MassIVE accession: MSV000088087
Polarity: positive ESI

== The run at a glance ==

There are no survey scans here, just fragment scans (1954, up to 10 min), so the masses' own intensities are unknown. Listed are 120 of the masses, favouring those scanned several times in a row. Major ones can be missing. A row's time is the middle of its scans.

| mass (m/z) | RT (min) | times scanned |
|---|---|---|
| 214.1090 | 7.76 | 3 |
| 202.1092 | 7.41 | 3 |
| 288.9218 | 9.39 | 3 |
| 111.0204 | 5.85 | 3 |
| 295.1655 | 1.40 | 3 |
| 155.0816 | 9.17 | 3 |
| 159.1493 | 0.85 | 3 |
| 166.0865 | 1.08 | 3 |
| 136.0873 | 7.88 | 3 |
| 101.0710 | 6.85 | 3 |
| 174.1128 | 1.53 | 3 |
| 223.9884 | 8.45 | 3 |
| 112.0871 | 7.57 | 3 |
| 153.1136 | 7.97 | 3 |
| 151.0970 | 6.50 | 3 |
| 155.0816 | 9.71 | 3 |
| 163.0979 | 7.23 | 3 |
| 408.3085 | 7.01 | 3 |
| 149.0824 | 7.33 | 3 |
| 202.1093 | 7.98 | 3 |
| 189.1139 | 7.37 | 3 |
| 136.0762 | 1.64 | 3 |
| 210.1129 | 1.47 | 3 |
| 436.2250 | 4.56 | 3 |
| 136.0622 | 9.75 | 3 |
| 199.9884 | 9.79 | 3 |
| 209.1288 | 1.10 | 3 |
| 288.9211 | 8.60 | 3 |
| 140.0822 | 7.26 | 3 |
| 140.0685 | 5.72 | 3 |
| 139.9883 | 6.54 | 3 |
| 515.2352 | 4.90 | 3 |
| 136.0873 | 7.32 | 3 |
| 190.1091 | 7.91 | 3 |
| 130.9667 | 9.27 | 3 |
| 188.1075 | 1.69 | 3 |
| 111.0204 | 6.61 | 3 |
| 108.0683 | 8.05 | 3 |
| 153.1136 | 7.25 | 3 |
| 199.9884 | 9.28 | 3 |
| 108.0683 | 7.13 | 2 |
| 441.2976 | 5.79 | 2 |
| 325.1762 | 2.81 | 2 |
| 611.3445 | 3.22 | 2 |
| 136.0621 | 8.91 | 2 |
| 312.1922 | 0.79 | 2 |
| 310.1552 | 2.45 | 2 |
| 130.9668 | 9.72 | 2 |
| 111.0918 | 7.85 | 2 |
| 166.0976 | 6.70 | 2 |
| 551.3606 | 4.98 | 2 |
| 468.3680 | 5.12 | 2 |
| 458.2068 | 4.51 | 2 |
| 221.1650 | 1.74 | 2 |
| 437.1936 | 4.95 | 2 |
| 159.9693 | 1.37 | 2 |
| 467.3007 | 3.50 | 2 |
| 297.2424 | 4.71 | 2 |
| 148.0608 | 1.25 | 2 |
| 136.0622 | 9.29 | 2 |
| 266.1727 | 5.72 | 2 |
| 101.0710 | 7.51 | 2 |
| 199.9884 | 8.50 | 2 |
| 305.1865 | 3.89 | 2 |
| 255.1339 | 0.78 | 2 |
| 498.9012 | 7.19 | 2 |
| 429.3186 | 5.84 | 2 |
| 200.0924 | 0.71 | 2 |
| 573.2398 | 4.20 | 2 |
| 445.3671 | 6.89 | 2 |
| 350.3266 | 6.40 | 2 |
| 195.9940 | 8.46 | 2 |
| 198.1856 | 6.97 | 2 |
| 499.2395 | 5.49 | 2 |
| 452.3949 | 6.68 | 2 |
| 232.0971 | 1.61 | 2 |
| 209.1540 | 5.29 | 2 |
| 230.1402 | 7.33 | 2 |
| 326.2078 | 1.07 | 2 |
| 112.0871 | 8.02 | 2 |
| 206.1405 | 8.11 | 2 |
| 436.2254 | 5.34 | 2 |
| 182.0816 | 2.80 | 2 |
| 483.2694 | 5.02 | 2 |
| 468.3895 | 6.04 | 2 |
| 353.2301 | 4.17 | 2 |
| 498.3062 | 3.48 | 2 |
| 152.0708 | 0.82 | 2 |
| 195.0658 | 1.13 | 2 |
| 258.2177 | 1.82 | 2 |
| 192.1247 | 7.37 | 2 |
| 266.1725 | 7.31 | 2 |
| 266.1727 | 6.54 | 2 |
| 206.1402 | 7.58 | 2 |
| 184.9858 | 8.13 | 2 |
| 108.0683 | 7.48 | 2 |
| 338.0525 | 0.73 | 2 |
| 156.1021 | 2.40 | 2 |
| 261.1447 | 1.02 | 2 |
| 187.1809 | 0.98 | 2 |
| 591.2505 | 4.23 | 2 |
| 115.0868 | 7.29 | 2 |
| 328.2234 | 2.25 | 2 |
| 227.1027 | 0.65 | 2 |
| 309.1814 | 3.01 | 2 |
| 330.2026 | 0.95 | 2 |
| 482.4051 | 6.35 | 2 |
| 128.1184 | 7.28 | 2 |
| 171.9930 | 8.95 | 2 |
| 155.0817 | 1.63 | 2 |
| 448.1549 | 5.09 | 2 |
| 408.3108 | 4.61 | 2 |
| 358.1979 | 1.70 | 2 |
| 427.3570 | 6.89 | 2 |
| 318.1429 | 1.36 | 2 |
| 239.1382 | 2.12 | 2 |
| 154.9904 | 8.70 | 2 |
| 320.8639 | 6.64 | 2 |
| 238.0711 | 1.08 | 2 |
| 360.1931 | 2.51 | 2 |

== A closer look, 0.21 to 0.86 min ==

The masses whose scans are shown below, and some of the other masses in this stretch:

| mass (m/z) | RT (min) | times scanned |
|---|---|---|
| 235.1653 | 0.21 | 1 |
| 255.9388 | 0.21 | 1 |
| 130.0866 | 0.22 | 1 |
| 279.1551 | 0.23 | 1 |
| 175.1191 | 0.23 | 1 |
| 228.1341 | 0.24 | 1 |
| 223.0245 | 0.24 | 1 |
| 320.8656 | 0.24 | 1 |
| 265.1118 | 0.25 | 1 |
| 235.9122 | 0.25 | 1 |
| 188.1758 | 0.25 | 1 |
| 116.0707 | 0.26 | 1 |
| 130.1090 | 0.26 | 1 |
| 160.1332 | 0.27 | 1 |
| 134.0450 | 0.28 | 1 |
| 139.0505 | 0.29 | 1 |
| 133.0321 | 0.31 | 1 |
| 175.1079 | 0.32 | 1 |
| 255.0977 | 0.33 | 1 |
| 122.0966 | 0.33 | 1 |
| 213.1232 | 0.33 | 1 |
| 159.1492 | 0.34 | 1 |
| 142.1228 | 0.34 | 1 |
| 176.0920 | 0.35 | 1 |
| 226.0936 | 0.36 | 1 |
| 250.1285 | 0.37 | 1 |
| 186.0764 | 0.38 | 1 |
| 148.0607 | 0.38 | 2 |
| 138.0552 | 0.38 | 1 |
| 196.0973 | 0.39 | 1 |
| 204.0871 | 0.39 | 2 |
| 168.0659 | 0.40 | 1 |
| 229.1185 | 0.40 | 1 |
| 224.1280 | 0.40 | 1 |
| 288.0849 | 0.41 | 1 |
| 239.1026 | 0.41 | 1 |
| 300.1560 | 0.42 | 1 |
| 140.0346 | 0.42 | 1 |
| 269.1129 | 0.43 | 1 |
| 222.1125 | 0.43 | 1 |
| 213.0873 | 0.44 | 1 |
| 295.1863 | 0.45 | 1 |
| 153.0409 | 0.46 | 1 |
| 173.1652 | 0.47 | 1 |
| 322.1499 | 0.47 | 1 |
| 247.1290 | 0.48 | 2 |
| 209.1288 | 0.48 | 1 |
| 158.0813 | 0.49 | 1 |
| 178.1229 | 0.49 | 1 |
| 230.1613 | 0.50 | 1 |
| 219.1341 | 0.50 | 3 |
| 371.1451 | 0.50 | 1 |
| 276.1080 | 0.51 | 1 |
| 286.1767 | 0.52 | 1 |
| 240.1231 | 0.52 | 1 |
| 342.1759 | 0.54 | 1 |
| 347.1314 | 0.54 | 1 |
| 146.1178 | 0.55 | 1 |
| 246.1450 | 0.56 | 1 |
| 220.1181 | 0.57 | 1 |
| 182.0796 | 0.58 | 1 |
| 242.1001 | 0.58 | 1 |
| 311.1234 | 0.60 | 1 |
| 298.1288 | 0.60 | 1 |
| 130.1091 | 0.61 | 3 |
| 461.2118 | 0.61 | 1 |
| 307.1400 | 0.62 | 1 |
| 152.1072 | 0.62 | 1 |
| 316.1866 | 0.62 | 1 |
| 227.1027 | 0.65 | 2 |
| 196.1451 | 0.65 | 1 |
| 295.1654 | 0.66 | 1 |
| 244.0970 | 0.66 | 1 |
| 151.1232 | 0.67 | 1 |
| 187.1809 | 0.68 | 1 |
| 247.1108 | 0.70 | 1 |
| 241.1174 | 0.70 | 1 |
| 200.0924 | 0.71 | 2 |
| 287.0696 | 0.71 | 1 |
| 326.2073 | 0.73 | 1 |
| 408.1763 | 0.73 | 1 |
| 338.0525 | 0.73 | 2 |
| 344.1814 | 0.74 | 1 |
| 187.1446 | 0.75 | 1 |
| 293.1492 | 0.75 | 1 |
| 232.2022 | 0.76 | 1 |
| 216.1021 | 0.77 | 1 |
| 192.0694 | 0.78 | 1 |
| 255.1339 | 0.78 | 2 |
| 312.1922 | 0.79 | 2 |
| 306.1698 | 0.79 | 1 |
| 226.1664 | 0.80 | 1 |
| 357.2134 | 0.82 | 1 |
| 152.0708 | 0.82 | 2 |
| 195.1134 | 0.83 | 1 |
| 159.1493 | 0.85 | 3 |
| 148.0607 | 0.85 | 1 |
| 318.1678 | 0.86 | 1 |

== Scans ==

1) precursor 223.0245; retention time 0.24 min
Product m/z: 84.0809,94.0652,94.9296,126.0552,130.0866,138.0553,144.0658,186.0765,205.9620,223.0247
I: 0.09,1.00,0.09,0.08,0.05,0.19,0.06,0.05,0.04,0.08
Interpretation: Low-mass fragments fit 144.0658 C6H10NO3+.

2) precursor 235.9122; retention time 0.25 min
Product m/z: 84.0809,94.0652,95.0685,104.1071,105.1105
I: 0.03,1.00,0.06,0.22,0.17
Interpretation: No annotation.

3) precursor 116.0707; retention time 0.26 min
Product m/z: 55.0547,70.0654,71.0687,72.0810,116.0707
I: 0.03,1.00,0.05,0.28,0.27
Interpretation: The ion is C5H10NO2+. Possibly formed in the source. Estimated probability 1.00.
Assigned peaks:
70.0654 = C4H8N+
72.0810 = C4H10N+
116.0707 = C5H10NO2+ precursor

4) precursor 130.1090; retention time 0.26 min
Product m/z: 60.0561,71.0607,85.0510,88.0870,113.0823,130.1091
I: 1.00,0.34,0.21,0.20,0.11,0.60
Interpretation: The ion is C4H12N5+. Estimated probability 1.00. Likely class: Organonitrogen compounds.
Assigned peaks:
71.0607 = C3H7N2+
88.0870 = C3H10N3+
113.0823 = C4H9N4+
130.1091 = C4H12N5+ precursor

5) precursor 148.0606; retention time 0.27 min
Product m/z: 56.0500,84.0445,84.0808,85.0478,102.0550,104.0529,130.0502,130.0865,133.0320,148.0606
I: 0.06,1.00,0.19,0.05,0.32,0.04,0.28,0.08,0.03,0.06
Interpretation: [M+H]+, C5H9NO4, NC(CCC(=O)O)C(=O)O, glutamic acid [level 2]. (Carboxylic acids and derivatives).
Assigned peaks:
56.0500 = C3H6N+
84.0445 = C4H6NO+
102.0550 = C4H8NO2+
130.0502 = C5H8NO3+
148.0606 = C5H10NO4+ precursor

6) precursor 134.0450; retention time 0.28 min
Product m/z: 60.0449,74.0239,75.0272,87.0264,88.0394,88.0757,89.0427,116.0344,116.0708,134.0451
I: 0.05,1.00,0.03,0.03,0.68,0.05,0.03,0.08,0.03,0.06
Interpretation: Level 2: Aspartic acid | C4H7NO4 | [M+H]+ | O=C(O)CC(N)C(=O)O.
Assigned peaks:
74.0239 = C2H4NO2+
88.0394 = C3H6NO2+
116.0344 = C4H6NO3+
134.0451 = C4H8NO4+ precursor

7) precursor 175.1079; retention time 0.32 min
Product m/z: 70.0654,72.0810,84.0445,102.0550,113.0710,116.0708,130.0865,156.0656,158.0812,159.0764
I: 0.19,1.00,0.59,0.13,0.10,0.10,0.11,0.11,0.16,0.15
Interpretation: Ion C7H15N2O3+, likely [M+H]+ of C7H14N2O3; structure open. Estimated probability 0.82. Likely class: Carboxylic acids and derivatives.
Assigned peaks:
70.0654 = C4H8N+
72.0810 = C4H10N+
84.0445 = C4H6NO+
102.0550 = C4H8NO2+
113.0710 = C5H9N2O+
116.0708 = C5H10NO2+
130.0865 = C6H12NO2+
158.0812 = C7H12NO3+
159.0764 = C6H11N2O3+

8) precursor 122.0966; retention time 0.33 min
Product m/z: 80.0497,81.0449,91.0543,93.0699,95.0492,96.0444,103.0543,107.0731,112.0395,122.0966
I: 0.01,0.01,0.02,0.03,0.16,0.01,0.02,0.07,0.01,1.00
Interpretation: Ion C8H12N+, likely [M+H]+ of C8H11N; structure open.

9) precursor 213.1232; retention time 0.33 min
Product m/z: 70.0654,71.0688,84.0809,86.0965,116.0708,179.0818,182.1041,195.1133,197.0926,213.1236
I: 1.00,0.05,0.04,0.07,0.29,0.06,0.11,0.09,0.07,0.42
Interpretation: [M+H]+ of C10H16N2O3; probably Pro-Pro, O=C(O)C1CCCN1C(=O)C1CCCN1 or a near isomer. Estimated probability 0.73.
Assigned peaks:
70.0654 = C4H8N+
84.0809 = C5H10N+
86.0965 = C5H12N+
116.0708 = C5H10NO2+
179.0818 = C9H11N2O2+
195.1133 = C10H15N2O2+
197.0926 = C9H13N2O3+
213.1236 = C10H17N2O3+ precursor

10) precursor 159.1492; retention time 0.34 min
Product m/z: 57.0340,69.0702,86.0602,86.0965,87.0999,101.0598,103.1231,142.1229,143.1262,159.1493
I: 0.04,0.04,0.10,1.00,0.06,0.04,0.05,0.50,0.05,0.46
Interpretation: Neutral formula C8H18N2O ([M+H]+); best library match C3:0 Cadaverine, SMILES CCC(=O)NCCCCCN.
Assigned peaks:
57.0340 = C3H5O+
69.0702 = C5H9+
86.0602 = C4H8NO+
86.0965 = C5H12N+
103.1231 = C5H15N2+
142.1229 = C8H16NO+
159.1493 = C8H19N2O+ precursor

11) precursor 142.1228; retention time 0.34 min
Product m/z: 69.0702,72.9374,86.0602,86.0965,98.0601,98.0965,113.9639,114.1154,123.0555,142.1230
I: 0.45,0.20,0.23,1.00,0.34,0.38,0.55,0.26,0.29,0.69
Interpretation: Appears at about the same time as scan 10, and together they fit one molecule, C8H18N2O, as [M+H]+ there and [M+H-NH3]+ here. That would make the ion C8H16NO+.
Assigned peaks:
69.0702 = C5H9+
86.0602 = C4H8NO+
86.0965 = C5H12N+
98.0601 = C5H8NO+
98.0965 = C6H12N+
142.1230 = C8H16NO+ precursor

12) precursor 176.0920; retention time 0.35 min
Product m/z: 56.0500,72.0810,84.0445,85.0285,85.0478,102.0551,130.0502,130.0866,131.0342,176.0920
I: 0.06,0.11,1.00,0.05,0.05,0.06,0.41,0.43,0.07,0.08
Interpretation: Likely Poly(gamma-ethyl L-glutamate), CCOC(=O)CCC(N)C(=O)O (C7H13NO4, [M+H]+). Estimated probability 0.76. Likely class: Carboxylic acids and derivatives.
Assigned peaks:
56.0500 = C3H6N+
72.0810 = C4H10N+
84.0445 = C4H6NO+
85.0285 = C4H5O2+
102.0551 = C4H8NO2+
130.0502 = C5H8NO3+
130.0866 = C6H12NO2+
131.0342 = C5H7O4+
176.0920 = C7H14NO4+ precursor
Chance of each structure for C7H13NO4 [M+H]+:
Poly(gamma-ethyl L-glutamate), CCOC(=O)CCC(N)C(=O)O: 0.76
other: 0.24

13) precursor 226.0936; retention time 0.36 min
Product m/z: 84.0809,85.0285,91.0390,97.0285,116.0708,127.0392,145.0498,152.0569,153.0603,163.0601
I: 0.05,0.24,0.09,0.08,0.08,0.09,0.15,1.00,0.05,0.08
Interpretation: Tentatively Acyclovir, Nc1nc(O)c2ncn(COCCO)c2n1 (C8H11N5O3, [M+H]+). This ion alone may not settle the call. Estimated probability 0.51.
Assigned peaks:
84.0809 = C5H10N+
85.0285 = C4H5O2+
91.0390 = C3H7O3+
97.0285 = C5H5O2+
116.0708 = C5H10NO2+
152.0569 = C5H6N5O+

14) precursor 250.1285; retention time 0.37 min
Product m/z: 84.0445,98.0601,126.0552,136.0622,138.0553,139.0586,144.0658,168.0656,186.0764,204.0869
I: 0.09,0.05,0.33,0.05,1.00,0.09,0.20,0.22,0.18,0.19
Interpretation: Tentatively CCOC1OC(CO)C(O)C(O)C1NC(C)=O (C10H19NO6, [M+H]+). Estimated probability 0.66. Likely class: Organooxygen compounds.
Assigned peaks:
84.0445 = C4H6NO+
98.0601 = C5H8NO+
126.0552 = C6H8NO2+
138.0553 = C7H8NO2+
144.0658 = C6H10NO3+
168.0656 = C8H10NO3+
186.0764 = C8H12NO4+
204.0869 = C8H14NO5+
Chance of each structure for C10H19NO6 [M+H]+:
CCOC1OC(CO)C(O)C(O)C1NC(C)=O: 0.66
other: 0.34

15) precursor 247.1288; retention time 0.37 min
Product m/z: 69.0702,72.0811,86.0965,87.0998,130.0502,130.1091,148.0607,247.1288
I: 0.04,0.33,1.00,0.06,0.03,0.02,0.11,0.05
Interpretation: [M+H]+ of C10H18N2O5; probably Val-Glu, CC(C)C(N)C(=O)NC(CCC(=O)O)C(=O)O or a near isomer. Estimated probability 0.71.
Assigned peaks:
69.0702 = C5H9+
72.0811 = C4H10N+
86.0965 = C5H12N+
148.0607 = C5H10NO4+
247.1288 = C10H19N2O5+ precursor

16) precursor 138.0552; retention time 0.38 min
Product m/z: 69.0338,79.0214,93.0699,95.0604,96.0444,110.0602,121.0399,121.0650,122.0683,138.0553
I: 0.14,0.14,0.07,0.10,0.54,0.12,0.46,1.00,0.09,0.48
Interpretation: Tentative composition C7H8NO2+.

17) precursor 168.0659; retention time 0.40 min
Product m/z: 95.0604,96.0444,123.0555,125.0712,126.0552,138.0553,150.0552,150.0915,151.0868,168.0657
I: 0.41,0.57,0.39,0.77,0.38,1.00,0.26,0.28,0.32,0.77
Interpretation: Ion C8H10NO3+, likely [M+H]+ of C8H9NO3; structure open.

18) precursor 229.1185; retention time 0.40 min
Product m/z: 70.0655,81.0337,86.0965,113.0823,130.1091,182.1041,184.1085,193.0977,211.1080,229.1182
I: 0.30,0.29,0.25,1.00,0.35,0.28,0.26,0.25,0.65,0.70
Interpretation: Appears at about the same time as scan 15, and together they fit one molecule, C10H18N2O5, as [M+H]+ there and [M+H-H2O]+ here. That would make the ion C10H17N2O4+.
Assigned peaks:
70.0655 = C4H8N+
81.0337 = C5H5O+
86.0965 = C5H12N+
193.0977 = C10H13N2O2+
211.1080 = C10H15N2O3+
229.1182 = C10H17N2O4+ precursor

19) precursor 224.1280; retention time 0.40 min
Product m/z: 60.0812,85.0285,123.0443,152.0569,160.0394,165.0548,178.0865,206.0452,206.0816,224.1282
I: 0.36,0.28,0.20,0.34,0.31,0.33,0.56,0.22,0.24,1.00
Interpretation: Precursor loses C2H6O to 178.0865, C3H9N to 165.0548. Low-mass fragments fit 123.0443 C7H7O2+, 85.0285 C4H5O2+, 60.0812 C3H10N+.

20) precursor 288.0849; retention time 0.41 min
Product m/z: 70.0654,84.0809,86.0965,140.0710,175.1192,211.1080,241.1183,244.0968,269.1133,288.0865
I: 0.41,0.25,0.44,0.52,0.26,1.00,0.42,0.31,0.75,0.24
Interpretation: Comes out with scan 14, and together they fit one molecule, C10H19NO6, as [M+H]+ there and [M+K]+ here. From this scan alone: Tentative composition C13H15NNaO5+. This ion alone may not settle the call.

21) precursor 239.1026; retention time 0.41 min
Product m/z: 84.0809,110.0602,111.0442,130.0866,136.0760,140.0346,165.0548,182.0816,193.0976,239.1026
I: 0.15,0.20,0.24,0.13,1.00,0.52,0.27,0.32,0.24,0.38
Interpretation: [M+H]+ of C11H14N2O4; a weak lead is Gly-Tyr, NCC(=O)NC(Cc1ccc(O)cc1)C(=O)O or something close to it. Estimated probability 0.64. Likely class: Carboxylic acids and derivatives.
Assigned peaks:
84.0809 = C5H10N+
110.0602 = C6H8NO+
111.0442 = C6H7O2+
130.0866 = C6H12NO2+
136.0760 = C8H10NO+
140.0346 = C6H6NO3+
165.0548 = C9H9O3+
182.0816 = C9H12NO3+
193.0976 = C10H13N2O2+
239.1026 = C11H15N2O4+ precursor

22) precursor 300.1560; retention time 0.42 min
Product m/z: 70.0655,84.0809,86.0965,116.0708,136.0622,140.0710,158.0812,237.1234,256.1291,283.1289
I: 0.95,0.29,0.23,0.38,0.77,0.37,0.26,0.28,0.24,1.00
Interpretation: Ion C13H22N3O5+, likely [M+H]+ of C13H21N3O5; structure open. Estimated probability 0.79.
Assigned peaks:
70.0655 = C4H8N+
84.0809 = C5H10N+
86.0965 = C5H12N+
116.0708 = C5H10NO2+
140.0710 = C7H10NO2+
158.0812 = C7H12NO3+
237.1234 = C12H17N2O3+
256.1291 = C11H18N3O4+
283.1289 = C13H19N2O5+

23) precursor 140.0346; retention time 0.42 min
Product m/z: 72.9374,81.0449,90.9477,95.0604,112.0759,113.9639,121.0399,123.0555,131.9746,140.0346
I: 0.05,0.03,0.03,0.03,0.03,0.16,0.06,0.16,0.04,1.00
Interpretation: Tentative composition C6H6NO3+. Possibly formed in the source.

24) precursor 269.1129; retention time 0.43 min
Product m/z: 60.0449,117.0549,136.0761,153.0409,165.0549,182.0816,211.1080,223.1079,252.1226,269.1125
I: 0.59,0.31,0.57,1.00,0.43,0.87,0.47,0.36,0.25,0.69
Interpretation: The ion is C12H17N2O5+. Estimated probability 0.90. Likely class: Carboxylic acids and derivatives.
Assigned peaks:
60.0449 = C2H6NO+
117.0549 = C5H9O3+
136.0761 = C8H10NO+
165.0549 = C9H9O3+
182.0816 = C9H12NO3+
211.1080 = C10H15N2O3+
223.1079 = C11H15N2O3+
269.1125 = C12H17N2O5+ precursor

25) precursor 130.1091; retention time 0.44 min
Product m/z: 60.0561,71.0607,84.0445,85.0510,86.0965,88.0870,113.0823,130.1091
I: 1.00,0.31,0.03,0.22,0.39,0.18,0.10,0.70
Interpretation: The ion is C4H12N5+. Estimated probability 1.00.
Assigned peaks:
71.0607 = C3H7N2+
88.0870 = C3H10N3+
113.0823 = C4H9N4+
130.1091 = C4H12N5+ precursor

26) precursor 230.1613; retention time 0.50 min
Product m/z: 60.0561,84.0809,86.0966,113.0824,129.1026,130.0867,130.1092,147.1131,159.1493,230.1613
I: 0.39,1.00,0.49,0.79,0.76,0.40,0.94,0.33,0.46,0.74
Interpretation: Tentative composition C9H20N5O2+. Estimated probability 0.55.
Assigned peaks:
84.0809 = C5H10N+
86.0966 = C5H12N+
113.0824 = C4H9N4+
129.1026 = C6H13N2O+
130.0867 = C6H12NO2+
147.1131 = C6H15N2O2+
159.1493 = C8H19N2O+
230.1613 = C9H20N5O2+ precursor

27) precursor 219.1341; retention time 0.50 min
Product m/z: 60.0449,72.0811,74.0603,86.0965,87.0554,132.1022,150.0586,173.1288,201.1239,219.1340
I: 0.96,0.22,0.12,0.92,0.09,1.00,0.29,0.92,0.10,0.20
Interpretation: [M+H]+ of Serylleucine (C9H18N2O4); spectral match. CC(C)CC(NC(=O)C(N)CO)C(=O)O The spectrum does not separate it from Ser-Ile (CCC(C)C(NC(=O)C(N)CO)C(=O)O).
Assigned peaks:
60.0449 = C2H6NO+
72.0811 = C4H10N+
74.0603 = C3H8NO+
86.0965 = C5H12N+
87.0554 = C3H7N2O+
132.1022 = C6H14NO2+
173.1288 = C8H17N2O2+
201.1239 = C9H17N2O3+
219.1340 = C9H19N2O4+ precursor

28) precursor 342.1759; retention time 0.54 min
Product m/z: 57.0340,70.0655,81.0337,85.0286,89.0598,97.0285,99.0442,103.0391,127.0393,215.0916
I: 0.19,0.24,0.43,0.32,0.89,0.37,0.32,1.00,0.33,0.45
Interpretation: Tentative composition C13H28NO9+. Estimated probability 0.63.
Assigned peaks:
57.0340 = C3H5O+
81.0337 = C5H5O+
85.0286 = C4H5O2+
89.0598 = C4H9O2+
97.0285 = C5H5O2+
99.0442 = C5H7O2+
103.0391 = C4H7O3+
127.0393 = C6H7O3+
215.0916 = C10H15O5+

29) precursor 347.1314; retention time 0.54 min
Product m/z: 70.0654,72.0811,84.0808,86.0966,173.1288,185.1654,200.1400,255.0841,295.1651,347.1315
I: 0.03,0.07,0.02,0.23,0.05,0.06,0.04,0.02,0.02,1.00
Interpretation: Low-mass fragments fit 173.1288 C8H17N2O2+, 86.0966 C5H12N+, 84.0808 C5H10N+, 72.0811 C4H10N+, 70.0654 C4H8N+. Tentative formulas, best first: C11H19N6O7+ 0.11.

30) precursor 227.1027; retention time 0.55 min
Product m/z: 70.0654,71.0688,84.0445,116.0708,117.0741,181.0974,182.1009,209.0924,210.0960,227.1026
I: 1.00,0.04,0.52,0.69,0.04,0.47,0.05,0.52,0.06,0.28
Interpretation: PyroGlu-Pro, C10H14N2O4, [M+H]+, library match (level 2). SMILES O=C1CCC(C(=O)N2CCCC2C(=O)O)N1.
Assigned peaks:
70.0654 = C4H8N+ pyrrolinium (proline/pyrrolidine immonium)
84.0445 = C4H6NO+
116.0708 = C5H10NO2+
181.0974 = C9H13N2O2+
209.0924 = C10H13N2O3+
227.1026 = C10H15N2O4+ precursor

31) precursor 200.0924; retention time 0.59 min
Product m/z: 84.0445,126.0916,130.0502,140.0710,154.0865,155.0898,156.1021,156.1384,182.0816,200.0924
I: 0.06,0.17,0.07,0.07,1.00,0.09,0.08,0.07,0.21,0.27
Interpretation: Tentative composition C9H14NO4+. Estimated probability 0.89.
Assigned peaks:
84.0445 = C4H6NO+
126.0916 = C7H12NO+
130.0502 = C5H8NO3+
140.0710 = C7H10NO2+
154.0865 = C8H12NO2+
156.1021 = C8H14NO2+
182.0816 = C9H12NO3+
200.0924 = C9H14NO4+ precursor

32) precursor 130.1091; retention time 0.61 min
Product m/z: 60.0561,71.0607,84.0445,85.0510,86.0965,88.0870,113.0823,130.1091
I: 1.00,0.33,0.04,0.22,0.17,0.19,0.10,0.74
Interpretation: Ion C4H12N5+, likely [M+H]+ of C4H11N5; structure open. Estimated probability 0.98. Likely class: Organonitrogen compounds.
Assigned peaks:
71.0607 = C3H7N2+
88.0870 = C3H10N3+
113.0823 = C4H9N4+
130.1091 = C4H12N5+ precursor

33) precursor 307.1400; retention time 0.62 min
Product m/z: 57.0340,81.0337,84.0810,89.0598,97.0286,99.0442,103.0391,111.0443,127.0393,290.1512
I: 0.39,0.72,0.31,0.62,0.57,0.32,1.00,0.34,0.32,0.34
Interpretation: Tentative formulas, best first: C14H19N4O4+ 0.56. Top candidate: [M+H]+ of C14H18N4O4. Under C14H19N4O4+: fragment formulas: 127.0393 C6H7O3+, 111.0443 C6H7O2+, 103.0391 C4H7O3+, 99.0442 C5H7O2+, 97.0286 C5H5O2+, 84.0810 C5H10N+, 81.0337 C5H5O+, 57.0340 C3H5O+.

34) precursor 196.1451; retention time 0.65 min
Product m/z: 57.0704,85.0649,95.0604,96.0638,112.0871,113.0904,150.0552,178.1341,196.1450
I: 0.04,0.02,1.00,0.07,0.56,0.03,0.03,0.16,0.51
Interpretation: The ion is C10H18N3O+. Estimated probability 1.00. Likely class: Fatty Acyls.
Assigned peaks:
95.0604 = C5H7N2+
112.0871 = C5H10N3+
178.1341 = C10H16N3+
196.1450 = C10H18N3O+ precursor

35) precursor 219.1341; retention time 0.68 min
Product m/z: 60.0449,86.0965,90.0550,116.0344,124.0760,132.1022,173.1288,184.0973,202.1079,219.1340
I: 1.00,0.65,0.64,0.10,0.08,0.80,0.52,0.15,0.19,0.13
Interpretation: Level 3: C9H18N2O4 | [M+H]+ | Serylleucine or isomer | CC(C)CC(NC(=O)C(N)CO)C(=O)O. Compound class: Organic acids and derivatives / Carboxylic acids and derivatives.
Assigned peaks:
60.0449 = C2H6NO+
86.0965 = C5H12N+
90.0550 = C3H8NO2+
132.1022 = C6H14NO2+
173.1288 = C8H17N2O2+
184.0973 = C9H14NO3+
202.1079 = C9H16NO4+
219.1340 = C9H19N2O4+ precursor

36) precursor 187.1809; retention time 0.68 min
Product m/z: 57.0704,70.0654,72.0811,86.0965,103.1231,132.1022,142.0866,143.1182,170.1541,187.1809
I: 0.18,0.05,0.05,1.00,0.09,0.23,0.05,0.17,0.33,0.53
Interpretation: Ion C10H23N2O+, likely [M+H]+ of C10H22N2O; structure open. Estimated probability 0.95.
Assigned peaks:
57.0704 = C4H9+
70.0654 = C4H8N+
72.0811 = C4H10N+
86.0965 = C5H12N+
103.1231 = C5H15N2+
143.1182 = C7H15N2O+
170.1541 = C10H20NO+
187.1809 = C10H23N2O+ precursor
Chance of each structure for C10H22N2O [M+H]+:
C5:0 Cadaverine, CCCCC(=O)NCCCCCN (in silico): 0.06
N-(5-aminopentyl)-3-methylbutanamide, CC(C)CC(=O)NCCCCCN (in silico): 0.05
other: 0.89

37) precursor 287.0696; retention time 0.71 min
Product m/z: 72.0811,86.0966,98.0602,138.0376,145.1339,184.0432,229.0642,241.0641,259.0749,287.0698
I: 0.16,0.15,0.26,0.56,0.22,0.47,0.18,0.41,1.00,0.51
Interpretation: Ion C11H15N2O5S+, likely [M+H]+ of C11H14N2O5S; structure open. Estimated probability 0.74.
Assigned peaks:
72.0811 = C4H10N+
86.0966 = C5H12N+
98.0602 = C5H8NO+
138.0376 = C7H8NS+
184.0432 = C8H10NO2S+
229.0642 = C9H13N2O3S+
241.0641 = C10H13N2O3S+
259.0749 = C10H15N2O4S+
287.0698 = C11H15N2O5S+ precursor

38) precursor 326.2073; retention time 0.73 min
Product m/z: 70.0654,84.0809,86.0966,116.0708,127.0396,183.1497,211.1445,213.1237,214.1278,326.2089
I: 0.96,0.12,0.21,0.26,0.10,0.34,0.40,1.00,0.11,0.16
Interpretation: [M+H]+ of C16H27N3O4; a weak lead is Ile-Pro-Pro, CCC(C)C(N)C(=O)N1CCCC1C(=O)N1CCCC1C(=O)O or something close to it. Estimated probability 0.54.
Assigned peaks:
70.0654 = C4H8N+
84.0809 = C5H10N+
86.0966 = C5H12N+
116.0708 = C5H10NO2+
127.0396 = C6H7O3+
183.1497 = C10H19N2O+
211.1445 = C11H19N2O2+
213.1237 = C10H17N2O3+
326.2089 = C16H28N3O4+ precursor

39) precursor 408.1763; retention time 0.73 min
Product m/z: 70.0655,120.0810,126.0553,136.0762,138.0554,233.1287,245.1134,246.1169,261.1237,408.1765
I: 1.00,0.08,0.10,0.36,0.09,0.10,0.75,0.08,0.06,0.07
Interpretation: [M+H]+ of C19H25N3O7; probably Tyr-Pro-Glu, NC(Cc1ccc(O)cc1)C(=O)N1CCCC1C(=O)NC(CCC(=O)O)C(=O)O or a near isomer. Estimated probability 0.75. Likely class: Polypeptides.
Assigned peaks:
70.0655 = C4H8N+
120.0810 = C8H10N+
126.0553 = C6H8NO2+
136.0762 = C8H10NO+
138.0554 = C7H8NO2+
233.1287 = C13H17N2O2+
245.1134 = C10H17N2O5+
261.1237 = C14H17N2O3+
408.1765 = C19H26N3O7+ precursor

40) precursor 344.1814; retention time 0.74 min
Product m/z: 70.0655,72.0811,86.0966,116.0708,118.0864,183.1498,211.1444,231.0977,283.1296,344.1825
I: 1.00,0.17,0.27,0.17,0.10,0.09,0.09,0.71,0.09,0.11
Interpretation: Ion C15H26N3O6+, likely [M+H]+ of C15H25N3O6; structure open. Estimated probability 0.96. Likely class: Polypeptides.
Assigned peaks:
70.0655 = C4H8N+
72.0811 = C4H10N+
86.0966 = C5H12N+
116.0708 = C5H10NO2+
118.0864 = C5H12NO2+
183.1498 = C10H19N2O+
211.1444 = C11H19N2O2+
231.0977 = C9H15N2O5+
283.1296 = C13H19N2O5+
344.1825 = C15H26N3O6+ precursor
Chance of each structure for C15H25N3O6 [M+H]+:
Ile-Asp-Pro, CCC(C)C(N)C(=O)NC(CC(=O)O)C(=O)N1CCCC1C(=O)O: 0.49
Leu-Asp-Pro, CC(C)CC(N)C(=O)NC(CC(=O)O)C(=O)N1CCCC1C(=O)O: 0.11
other: 0.40

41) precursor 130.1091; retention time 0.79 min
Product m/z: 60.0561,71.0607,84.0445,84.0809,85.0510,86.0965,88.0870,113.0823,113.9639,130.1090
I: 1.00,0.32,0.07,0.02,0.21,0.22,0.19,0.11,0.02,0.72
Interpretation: Ion C4H12N5+, likely [M+H]+ of C4H11N5; structure open. Estimated probability 0.99. Likely class: Organonitrogen compounds.
Assigned peaks:
71.0607 = C3H7N2+
88.0870 = C3H10N3+
113.0823 = C4H9N4+
130.1090 = C4H12N5+ precursor

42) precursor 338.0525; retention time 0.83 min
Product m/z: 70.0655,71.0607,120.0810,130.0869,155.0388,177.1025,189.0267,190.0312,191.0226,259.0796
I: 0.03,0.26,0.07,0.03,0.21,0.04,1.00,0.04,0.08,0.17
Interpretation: [M+H]+ of C8H15N7O2S3: famotidine, NC(N)=Nc1nc(CSCCC(N)=NS(N)(=O)=O)cs1. Estimated probability 0.93. Likely class: Azoles.
Assigned peaks:
71.0607 = C3H7N2+
155.0388 = C5H7N4S+
189.0267 = C5H9N4S2+
259.0796 = C8H15N6S2+
Chance of each structure for C8H15N7O2S3 [M+H]+:
famotidine, NC(N)=Nc1nc(CSCCC(N)=NS(N)(=O)=O)cs1: 0.93
other: 0.07

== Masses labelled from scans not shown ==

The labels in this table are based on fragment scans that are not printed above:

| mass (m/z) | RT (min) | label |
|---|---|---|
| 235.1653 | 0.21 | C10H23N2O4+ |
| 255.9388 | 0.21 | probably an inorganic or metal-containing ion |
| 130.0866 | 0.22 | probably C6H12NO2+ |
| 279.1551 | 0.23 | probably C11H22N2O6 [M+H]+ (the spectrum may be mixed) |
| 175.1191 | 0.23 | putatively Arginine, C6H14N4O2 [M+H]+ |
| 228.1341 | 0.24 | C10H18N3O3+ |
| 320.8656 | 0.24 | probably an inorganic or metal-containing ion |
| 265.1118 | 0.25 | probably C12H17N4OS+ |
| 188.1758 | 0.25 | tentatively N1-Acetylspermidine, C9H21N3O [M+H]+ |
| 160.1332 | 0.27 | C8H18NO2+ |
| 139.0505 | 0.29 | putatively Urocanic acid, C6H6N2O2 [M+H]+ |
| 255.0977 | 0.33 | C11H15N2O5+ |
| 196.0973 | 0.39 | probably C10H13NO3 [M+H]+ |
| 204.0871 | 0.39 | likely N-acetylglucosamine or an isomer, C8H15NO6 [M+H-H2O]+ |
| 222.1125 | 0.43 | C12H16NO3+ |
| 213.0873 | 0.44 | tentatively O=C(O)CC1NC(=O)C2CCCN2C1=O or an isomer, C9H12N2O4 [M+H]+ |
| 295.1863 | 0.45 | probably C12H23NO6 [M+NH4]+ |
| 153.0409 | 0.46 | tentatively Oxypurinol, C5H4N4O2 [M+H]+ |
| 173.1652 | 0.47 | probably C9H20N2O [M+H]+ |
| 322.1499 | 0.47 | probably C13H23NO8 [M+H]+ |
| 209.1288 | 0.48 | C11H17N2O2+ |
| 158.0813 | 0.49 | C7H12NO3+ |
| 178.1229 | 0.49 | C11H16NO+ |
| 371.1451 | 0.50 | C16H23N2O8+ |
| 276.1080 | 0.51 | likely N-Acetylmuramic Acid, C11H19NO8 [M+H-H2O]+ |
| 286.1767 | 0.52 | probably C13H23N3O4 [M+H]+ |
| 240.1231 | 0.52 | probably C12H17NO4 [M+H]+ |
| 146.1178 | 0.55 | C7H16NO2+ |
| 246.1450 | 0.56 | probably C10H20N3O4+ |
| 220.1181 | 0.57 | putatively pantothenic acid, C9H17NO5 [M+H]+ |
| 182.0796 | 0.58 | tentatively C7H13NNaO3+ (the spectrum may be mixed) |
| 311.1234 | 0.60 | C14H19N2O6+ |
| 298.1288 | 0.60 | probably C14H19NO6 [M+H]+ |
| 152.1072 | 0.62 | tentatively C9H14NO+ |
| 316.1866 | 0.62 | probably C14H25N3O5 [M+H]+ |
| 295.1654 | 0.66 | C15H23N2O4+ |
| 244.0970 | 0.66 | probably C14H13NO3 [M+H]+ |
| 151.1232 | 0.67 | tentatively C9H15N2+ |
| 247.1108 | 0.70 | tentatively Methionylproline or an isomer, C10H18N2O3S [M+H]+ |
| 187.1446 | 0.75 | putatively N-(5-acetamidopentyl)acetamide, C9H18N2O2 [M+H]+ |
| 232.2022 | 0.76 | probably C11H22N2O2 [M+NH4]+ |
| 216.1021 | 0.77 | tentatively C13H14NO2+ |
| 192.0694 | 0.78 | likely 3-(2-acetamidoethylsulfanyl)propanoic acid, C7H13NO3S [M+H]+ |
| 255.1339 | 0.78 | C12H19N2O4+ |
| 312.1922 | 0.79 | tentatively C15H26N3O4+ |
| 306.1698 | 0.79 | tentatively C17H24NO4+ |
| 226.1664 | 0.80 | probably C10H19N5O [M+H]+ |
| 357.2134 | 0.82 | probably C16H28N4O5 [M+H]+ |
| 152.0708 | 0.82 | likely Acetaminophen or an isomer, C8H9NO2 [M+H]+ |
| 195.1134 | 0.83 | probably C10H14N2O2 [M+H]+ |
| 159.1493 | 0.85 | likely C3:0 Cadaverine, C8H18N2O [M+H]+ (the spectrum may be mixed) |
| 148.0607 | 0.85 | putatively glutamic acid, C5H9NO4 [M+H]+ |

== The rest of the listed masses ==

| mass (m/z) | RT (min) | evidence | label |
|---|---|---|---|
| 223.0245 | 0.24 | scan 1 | unknown |
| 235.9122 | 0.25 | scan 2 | unknown |
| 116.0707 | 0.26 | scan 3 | C5H10NO2+ |
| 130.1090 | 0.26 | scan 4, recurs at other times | C4H12N5+ (perhaps background, or a peak's tail) |
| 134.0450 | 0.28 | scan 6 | putatively Aspartic acid, C4H7NO4 [M+H]+ |
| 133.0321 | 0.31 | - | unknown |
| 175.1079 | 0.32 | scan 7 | probably C7H14N2O3 [M+H]+ |
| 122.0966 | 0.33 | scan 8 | probably C8H11N [M+H]+ |
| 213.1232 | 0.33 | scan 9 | likely Pro-Pro or an isomer, C10H16N2O3 [M+H]+ |
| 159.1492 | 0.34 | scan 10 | putatively C3:0 Cadaverine, C8H18N2O [M+H]+ |
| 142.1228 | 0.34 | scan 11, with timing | probably [M+H-NH3]+ of the molecule that gives 159.1492 (putatively C3:0 Cadaverine) |
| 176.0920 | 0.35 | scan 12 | likely Poly(gamma-ethyl L-glutamate), C7H13NO4 [M+H]+ |
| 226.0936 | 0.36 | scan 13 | tentatively Acyclovir, C8H11N5O3 [M+H]+ |
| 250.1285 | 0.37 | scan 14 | tentatively CCOC1OC(CO)C(O)C(O)C1NC(C)=O, C10H19NO6 [M+H]+ |
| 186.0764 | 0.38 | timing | probably [M+H-2H2O]+ of the molecule that gives 204.0871 (likely N-acetylglucosamine or an isomer) |
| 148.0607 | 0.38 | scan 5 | putatively glutamic acid, C5H9NO4 [M+H]+ |
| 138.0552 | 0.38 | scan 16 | tentatively C7H8NO2+ |
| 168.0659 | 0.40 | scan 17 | probably C8H9NO3 [M+H]+ |
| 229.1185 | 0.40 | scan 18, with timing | probably [M+H-H2O]+ of the molecule that gives 247.1290 (likely Val-Glu or an isomer) |
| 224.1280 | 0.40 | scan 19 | unknown |
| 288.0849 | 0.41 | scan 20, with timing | tentatively C13H15NNaO5+, though it may just be [M+K]+ of the molecule that gives 250.1285 (tentatively CCOC1OC(CO)C(O)C(O)C1NC(C)=O) |
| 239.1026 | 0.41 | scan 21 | tentatively Gly-Tyr or an isomer, C11H14N2O4 [M+H]+ |
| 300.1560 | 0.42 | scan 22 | probably C13H21N3O5 [M+H]+ |
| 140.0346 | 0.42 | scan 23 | tentatively C6H6NO3+ |
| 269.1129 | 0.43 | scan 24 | C12H17N2O5+ |
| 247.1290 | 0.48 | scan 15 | likely Val-Glu or an isomer, C10H18N2O5 [M+H]+ |
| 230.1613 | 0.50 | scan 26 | tentatively C9H20N5O2+ |
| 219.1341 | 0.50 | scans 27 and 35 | putatively Serylleucine or an isomer, C9H18N2O4 [M+H]+ |
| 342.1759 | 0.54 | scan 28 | tentatively C13H28NO9+ |
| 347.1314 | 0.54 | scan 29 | unknown |
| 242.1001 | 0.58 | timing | probably [M+Na]+ of the molecule that gives 220.1181 (putatively pantothenic acid) |
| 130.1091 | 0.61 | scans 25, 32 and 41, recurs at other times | probably C4H11N5 [M+H]+ (perhaps background, or a peak's tail) |
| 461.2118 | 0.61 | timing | probably [2M+Na]+ of the molecule that gives 220.1181 (putatively pantothenic acid) |
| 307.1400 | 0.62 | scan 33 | unknown |
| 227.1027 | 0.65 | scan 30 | putatively PyroGlu-Pro, C10H14N2O4 [M+H]+ |
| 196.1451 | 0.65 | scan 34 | C10H18N3O+ |
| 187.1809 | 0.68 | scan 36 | probably C10H22N2O [M+H]+ |
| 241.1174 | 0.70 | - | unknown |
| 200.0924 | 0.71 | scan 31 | tentatively C9H14NO4+ |
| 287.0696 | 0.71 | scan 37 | probably C11H14N2O5S [M+H]+ |
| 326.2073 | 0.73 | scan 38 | tentatively Ile-Pro-Pro or an isomer, C16H27N3O4 [M+H]+ |
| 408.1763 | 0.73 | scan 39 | likely Tyr-Pro-Glu or an isomer, C19H25N3O7 [M+H]+ |
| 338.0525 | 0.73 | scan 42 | famotidine, C8H15N7O2S3 [M+H]+ |
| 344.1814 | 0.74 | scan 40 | probably C15H25N3O6 [M+H]+ |
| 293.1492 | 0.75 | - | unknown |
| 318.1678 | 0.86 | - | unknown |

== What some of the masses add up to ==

- At 0.34 min, 2 masses probably come from one molecule, putatively C3:0 Cadaverine (C8H18N2O): 159.1492 [M+H]+ and 142.1228 [M+H-NH3]+.
- At 0.39 min, 2 masses probably come from one molecule, likely N-acetylglucosamine or an isomer (C8H15NO6): 204.0871 [M+H-H2O]+ and 186.0764 [M+H-2H2O]+.
- At 0.48 min, 2 masses probably come from one molecule, likely Val-Glu or an isomer (C10H18N2O5): 247.1290 [M+H]+ and 229.1185 [M+H-H2O]+.
- At 0.57 min, 3 masses probably come from one molecule, putatively pantothenic acid (C9H17NO5): 220.1181 [M+H]+, 242.1001 [M+Na]+ and 461.2118 [2M+Na]+.